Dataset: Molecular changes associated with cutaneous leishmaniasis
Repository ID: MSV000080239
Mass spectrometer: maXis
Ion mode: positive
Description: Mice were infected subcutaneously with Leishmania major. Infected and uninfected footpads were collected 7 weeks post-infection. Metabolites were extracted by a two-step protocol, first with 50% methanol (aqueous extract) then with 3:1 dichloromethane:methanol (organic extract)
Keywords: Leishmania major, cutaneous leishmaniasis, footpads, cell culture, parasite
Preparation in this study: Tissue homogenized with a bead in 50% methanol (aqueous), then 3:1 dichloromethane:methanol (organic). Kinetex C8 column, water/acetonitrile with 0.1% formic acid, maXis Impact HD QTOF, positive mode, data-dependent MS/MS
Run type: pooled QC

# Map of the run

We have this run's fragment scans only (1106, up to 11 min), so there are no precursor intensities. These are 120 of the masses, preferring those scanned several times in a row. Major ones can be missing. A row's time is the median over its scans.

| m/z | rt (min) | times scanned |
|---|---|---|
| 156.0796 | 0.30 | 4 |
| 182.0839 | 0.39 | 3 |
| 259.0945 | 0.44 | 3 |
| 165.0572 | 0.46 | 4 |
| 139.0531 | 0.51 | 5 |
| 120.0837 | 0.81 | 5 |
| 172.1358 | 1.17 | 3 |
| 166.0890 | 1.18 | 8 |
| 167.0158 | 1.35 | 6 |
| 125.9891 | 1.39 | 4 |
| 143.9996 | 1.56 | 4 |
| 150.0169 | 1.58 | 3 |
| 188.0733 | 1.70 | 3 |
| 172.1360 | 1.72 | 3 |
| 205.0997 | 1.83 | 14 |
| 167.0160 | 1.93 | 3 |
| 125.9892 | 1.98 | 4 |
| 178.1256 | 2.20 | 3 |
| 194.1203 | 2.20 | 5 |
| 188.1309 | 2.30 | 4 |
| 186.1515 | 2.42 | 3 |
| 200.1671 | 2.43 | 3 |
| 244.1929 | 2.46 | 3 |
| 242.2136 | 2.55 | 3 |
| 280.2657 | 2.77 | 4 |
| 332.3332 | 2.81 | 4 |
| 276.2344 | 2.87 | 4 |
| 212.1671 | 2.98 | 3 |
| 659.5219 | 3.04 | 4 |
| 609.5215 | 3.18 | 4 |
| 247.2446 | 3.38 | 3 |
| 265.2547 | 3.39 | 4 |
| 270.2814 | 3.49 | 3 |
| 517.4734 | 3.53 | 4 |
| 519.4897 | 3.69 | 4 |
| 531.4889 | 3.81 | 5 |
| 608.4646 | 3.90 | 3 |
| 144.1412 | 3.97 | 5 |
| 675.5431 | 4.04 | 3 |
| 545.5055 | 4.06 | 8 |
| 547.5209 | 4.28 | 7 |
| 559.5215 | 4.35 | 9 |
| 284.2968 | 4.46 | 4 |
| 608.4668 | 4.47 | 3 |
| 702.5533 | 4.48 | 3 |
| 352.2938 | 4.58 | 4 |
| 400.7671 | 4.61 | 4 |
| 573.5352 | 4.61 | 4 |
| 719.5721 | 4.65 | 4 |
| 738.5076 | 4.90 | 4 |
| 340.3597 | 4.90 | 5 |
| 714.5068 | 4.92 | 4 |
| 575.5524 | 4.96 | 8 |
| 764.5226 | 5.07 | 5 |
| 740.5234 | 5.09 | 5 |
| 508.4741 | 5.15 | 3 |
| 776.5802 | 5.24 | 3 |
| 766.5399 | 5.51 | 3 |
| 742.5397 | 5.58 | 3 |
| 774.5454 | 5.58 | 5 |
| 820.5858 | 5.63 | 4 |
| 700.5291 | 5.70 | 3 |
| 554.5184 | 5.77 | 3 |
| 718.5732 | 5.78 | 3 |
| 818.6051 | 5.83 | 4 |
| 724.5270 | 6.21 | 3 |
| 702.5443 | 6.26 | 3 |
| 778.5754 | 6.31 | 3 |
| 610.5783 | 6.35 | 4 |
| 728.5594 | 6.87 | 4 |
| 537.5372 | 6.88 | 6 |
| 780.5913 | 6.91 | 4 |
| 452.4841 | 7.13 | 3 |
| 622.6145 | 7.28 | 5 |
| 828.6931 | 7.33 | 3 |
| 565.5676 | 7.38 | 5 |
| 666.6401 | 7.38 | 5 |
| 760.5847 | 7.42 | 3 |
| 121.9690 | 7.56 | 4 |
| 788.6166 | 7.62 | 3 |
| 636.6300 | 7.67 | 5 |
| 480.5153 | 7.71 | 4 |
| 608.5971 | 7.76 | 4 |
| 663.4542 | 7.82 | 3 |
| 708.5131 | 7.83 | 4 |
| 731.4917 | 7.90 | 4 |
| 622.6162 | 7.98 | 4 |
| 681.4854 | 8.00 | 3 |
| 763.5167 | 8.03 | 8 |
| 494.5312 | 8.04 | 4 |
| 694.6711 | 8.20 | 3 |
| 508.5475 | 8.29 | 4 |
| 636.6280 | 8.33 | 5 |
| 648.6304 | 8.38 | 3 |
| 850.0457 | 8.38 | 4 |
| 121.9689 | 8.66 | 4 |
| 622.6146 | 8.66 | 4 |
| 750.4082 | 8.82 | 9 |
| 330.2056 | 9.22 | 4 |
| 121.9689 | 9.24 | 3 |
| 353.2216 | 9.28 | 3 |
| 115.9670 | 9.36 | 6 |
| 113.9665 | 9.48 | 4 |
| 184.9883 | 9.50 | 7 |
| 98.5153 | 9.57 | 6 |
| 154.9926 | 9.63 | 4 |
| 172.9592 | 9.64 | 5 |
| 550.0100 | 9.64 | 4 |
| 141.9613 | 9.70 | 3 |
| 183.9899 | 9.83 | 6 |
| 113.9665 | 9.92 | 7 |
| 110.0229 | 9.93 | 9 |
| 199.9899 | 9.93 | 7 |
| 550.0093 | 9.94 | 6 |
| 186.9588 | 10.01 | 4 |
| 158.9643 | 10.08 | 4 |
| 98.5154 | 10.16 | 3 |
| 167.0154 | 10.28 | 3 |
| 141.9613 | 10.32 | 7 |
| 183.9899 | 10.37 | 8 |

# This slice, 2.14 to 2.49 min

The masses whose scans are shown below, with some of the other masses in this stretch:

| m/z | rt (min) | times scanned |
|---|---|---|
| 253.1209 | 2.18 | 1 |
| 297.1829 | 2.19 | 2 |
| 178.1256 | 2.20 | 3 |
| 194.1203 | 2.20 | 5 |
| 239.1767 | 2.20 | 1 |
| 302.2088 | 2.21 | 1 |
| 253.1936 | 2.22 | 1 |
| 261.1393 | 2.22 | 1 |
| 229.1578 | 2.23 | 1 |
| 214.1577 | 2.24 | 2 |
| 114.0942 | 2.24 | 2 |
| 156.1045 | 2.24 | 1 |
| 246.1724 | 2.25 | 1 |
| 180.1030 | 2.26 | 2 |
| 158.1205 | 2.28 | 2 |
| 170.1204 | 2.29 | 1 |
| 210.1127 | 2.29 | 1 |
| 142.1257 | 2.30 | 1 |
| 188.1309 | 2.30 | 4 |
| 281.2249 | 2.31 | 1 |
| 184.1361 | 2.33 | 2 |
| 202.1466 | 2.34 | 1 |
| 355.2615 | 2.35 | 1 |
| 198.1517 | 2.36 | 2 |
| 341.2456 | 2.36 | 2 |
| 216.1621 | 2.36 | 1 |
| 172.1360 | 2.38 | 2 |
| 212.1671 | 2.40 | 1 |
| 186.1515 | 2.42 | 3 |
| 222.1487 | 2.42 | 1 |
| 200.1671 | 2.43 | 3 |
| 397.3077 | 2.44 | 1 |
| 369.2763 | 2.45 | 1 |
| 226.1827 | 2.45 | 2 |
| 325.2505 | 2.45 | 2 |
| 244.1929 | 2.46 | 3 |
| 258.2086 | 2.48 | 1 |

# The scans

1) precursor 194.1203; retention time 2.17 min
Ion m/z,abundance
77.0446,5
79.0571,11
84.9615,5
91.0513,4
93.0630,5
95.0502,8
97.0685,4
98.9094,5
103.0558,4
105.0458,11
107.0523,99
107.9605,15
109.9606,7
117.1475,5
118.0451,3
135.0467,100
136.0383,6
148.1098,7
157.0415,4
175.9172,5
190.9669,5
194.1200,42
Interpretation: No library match. Tentative formulas, best first: C8H20NO2S+, score 0.20. Precursor loses C3H9N to 135.0467. Fragments with one fitting formula: 95.0502 C6H7O+.

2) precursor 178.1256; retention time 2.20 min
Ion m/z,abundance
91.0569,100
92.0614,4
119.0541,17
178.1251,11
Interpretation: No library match. Tentative formulas, best first: C8H20NOS+, score 0.36.

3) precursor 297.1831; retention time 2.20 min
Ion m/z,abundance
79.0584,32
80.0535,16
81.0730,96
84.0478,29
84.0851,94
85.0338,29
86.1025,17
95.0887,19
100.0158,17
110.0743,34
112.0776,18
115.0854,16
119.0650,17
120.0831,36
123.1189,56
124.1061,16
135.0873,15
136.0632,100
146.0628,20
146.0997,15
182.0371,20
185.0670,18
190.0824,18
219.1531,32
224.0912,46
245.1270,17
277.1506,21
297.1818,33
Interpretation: Best ion formula, uncertain: C20H25O2+. The call may need more than this one scan. Some main peaks are unassigned, so the spectrum may be mixed.

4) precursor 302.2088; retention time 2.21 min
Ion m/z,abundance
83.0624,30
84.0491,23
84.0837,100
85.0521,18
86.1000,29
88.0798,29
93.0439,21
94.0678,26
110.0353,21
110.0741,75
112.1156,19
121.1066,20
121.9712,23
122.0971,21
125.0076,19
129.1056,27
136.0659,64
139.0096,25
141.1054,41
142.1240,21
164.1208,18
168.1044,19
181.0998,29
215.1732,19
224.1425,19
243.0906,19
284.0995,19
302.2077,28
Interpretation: Best ion formula, uncertain: C14H28N3O4+. The call may need more than this one scan. Some main peaks are unassigned, so the spectrum may be mixed.

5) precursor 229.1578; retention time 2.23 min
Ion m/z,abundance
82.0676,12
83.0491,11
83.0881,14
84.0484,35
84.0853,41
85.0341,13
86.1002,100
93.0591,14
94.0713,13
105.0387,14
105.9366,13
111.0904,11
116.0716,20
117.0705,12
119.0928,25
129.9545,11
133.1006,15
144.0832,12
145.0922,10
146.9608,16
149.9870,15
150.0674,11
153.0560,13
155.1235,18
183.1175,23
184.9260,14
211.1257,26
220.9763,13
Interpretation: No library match. No formula scored well. Fragments with one fitting formula: 117.0705 C9H9+.

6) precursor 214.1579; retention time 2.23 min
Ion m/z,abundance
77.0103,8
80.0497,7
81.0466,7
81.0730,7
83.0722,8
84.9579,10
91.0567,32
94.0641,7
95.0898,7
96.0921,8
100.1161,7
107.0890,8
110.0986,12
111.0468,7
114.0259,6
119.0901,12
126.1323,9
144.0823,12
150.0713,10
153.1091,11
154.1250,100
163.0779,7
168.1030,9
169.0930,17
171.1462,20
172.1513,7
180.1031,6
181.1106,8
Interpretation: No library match. No formula scored well. Fragments with one fitting formula: 80.0497 C5H6N+.

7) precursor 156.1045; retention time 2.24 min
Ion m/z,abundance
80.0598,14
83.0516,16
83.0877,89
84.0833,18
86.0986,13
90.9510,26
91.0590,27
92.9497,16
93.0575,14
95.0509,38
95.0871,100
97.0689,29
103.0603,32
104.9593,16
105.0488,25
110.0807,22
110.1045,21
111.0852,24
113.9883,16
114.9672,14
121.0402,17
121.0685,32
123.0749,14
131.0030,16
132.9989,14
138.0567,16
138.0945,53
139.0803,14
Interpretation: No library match. No formula scored well. Precursor loses H2O to 138.0945, H2O + NH3 to 121.0685.

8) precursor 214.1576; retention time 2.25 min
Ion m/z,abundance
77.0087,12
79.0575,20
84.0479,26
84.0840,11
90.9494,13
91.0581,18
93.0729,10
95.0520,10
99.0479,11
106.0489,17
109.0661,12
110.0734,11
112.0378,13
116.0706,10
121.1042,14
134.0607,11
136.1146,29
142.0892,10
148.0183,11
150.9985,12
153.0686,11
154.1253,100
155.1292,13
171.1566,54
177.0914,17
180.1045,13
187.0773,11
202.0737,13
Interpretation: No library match. No formula scored well. Fragments with one fitting formula: 109.0661 C7H9O+.

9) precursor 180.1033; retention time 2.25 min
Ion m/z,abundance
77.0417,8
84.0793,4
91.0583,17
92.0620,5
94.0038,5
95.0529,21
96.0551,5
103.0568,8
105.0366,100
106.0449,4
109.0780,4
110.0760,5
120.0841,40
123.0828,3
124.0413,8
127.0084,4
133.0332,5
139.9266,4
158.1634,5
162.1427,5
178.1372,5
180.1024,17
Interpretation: Best ion formula, uncertain: C10H14NO2+. Some main peaks are unassigned, so the spectrum may be mixed.

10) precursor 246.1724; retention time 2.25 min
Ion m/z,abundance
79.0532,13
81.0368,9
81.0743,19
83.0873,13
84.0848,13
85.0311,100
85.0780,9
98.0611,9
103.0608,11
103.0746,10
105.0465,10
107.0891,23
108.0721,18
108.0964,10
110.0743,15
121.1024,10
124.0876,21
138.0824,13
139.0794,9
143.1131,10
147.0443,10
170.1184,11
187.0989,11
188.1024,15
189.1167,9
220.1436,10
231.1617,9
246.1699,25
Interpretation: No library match. No formula scored well. Precursor loses C3H9N to 187.0989. Fragments with one fitting formula: 98.0611 C5H8NO+.

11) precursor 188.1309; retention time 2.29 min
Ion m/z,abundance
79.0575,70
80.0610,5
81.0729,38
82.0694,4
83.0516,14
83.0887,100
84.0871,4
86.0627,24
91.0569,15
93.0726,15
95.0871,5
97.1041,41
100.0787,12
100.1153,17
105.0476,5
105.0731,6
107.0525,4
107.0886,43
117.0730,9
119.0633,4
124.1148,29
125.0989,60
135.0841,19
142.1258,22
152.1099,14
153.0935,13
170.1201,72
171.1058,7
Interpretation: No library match. No formula scored well. Precursor loses H2O to 170.1201, 2 H2O to 152.1099, CH2O2 to 142.1258, CH2O2 + H2O to 124.1148.

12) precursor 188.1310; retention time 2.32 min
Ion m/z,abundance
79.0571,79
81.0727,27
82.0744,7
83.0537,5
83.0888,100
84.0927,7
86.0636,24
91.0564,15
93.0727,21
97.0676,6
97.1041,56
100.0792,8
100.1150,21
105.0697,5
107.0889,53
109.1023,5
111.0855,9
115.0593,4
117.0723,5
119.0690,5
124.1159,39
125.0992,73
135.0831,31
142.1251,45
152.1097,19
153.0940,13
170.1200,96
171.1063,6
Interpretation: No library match. No formula scored well. Precursor loses H2O to 170.1200, 2 H2O to 152.1097, CH2O2 to 142.1251, CH2O2 + H2O to 124.1159.

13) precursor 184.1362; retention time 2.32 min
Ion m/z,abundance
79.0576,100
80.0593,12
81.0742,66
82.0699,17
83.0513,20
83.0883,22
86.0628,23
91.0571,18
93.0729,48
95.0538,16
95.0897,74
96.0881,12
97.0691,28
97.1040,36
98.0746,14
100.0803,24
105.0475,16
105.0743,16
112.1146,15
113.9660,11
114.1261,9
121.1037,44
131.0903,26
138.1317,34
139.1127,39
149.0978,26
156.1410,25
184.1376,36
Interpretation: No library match. No formula scored well. Precursor loses CO to 156.1410, CH2O2 to 138.1317, C3H9NO2 to 93.0729.

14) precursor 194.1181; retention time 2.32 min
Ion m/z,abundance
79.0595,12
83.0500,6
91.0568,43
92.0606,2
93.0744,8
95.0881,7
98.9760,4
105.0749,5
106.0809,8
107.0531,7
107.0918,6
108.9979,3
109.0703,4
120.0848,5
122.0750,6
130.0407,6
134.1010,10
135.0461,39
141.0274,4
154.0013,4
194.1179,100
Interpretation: Best ion formula, uncertain: C11H16NO2+.

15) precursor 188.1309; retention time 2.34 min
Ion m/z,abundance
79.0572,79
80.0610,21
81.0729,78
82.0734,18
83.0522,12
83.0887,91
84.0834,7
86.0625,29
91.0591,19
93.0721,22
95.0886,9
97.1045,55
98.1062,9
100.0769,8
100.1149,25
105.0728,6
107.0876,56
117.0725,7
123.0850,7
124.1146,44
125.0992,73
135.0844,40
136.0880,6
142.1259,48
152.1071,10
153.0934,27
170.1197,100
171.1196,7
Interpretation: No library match. No formula scored well. Precursor loses H2O to 170.1197, H2O + NH3 to 153.0934, CH2O2 to 142.1259, CH2O2 + H2O to 124.1146. Fragments with one fitting formula: 100.0769 C5H10NO+.

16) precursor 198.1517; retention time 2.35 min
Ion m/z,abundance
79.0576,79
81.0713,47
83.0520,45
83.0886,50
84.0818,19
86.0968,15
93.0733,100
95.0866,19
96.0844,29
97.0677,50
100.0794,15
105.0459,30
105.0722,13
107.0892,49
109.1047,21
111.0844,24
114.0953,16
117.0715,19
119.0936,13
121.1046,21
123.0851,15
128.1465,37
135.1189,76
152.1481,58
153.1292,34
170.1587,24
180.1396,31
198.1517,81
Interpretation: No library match. No formula scored well. Precursor loses CH3NO to 153.1292, C3H9NO2 to 107.0892. Fragments with one fitting formula: 95.0866 C7H11+, 84.0818 C5H10N+, 81.0713 C6H9+. Possible markers: 84.0818 (lysine or pipecolate immonium).

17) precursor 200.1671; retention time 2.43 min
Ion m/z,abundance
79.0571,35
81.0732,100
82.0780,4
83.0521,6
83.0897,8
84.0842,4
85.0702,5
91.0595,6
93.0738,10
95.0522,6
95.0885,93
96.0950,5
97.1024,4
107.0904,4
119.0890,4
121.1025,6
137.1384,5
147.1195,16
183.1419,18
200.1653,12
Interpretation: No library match. No formula scored well. Precursor loses NH3 to 183.1419.

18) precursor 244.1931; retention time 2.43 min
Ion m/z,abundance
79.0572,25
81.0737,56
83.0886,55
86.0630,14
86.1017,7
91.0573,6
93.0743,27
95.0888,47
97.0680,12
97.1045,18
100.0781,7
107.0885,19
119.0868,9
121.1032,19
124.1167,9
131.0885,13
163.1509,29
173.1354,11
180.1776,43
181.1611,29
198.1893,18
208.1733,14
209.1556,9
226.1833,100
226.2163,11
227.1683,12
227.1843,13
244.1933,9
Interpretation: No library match. No formula scored well. Precursor loses H2O to 226.1833, 2 H2O to 208.1733, CH2O2 + H2O to 180.1776.

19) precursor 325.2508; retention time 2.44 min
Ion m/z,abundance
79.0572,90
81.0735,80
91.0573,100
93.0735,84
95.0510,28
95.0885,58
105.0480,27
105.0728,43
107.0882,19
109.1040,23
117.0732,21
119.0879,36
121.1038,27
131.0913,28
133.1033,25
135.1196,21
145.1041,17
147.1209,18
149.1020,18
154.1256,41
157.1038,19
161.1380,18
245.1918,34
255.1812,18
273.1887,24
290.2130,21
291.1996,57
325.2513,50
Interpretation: Best ion formula, uncertain: C18H33N2O3+. This scan alone may not settle the call. Some main peaks are unassigned, so the spectrum may be mixed.

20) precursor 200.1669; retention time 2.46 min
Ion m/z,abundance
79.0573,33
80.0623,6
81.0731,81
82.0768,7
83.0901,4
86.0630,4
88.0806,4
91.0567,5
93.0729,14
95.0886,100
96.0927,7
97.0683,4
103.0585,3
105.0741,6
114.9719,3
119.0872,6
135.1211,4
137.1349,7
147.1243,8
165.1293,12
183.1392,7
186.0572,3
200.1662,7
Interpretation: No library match. No formula scored well. Precursor loses H2O + NH3 to 165.1293.

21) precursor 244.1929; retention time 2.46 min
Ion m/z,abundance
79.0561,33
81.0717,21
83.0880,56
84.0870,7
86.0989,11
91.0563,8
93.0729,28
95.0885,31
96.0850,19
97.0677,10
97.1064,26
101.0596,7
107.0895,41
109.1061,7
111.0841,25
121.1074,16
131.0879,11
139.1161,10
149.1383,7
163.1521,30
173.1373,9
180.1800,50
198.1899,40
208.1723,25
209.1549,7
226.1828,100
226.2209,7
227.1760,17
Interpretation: Best ion formula, uncertain: C13H26NO3+. This scan alone may not settle the call. Some main peaks are unassigned, so the spectrum may be mixed.

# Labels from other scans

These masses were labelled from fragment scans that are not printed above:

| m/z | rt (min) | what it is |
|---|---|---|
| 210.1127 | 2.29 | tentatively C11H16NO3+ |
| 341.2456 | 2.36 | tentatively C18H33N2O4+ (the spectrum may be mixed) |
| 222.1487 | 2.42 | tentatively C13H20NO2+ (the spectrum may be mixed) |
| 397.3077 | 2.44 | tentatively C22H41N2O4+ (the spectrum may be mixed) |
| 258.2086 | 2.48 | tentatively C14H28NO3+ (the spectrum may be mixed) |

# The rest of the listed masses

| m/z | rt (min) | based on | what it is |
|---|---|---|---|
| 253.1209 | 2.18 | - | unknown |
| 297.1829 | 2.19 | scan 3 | tentatively C20H25O2+ (the spectrum may be mixed) |
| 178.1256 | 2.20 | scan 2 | unknown |
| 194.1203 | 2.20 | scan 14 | tentatively C11H16NO2+ |
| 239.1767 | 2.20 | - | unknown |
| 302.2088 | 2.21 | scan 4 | tentatively C14H28N3O4+ (the spectrum may be mixed) |
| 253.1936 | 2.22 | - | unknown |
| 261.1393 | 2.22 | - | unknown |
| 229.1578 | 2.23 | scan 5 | unknown |
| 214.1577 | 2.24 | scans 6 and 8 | unknown |
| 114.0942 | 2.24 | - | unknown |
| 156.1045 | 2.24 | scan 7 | unknown |
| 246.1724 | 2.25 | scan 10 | unknown |
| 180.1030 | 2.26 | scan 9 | tentatively C10H14NO2+ (the spectrum may be mixed) |
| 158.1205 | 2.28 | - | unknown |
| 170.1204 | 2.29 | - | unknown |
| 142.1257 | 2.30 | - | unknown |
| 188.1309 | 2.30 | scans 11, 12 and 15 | unknown |
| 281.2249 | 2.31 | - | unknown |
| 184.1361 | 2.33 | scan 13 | unknown |
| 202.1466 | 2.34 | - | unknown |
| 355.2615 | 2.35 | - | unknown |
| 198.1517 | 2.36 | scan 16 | unknown |
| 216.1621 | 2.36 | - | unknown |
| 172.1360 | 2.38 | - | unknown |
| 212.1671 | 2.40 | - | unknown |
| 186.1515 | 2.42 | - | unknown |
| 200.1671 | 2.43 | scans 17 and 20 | unknown |
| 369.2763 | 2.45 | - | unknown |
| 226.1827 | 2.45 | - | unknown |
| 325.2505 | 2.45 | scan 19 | tentatively C18H33N2O3+ (the spectrum may be mixed) |
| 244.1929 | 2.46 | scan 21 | tentatively C13H26NO3+ (the spectrum may be mixed) |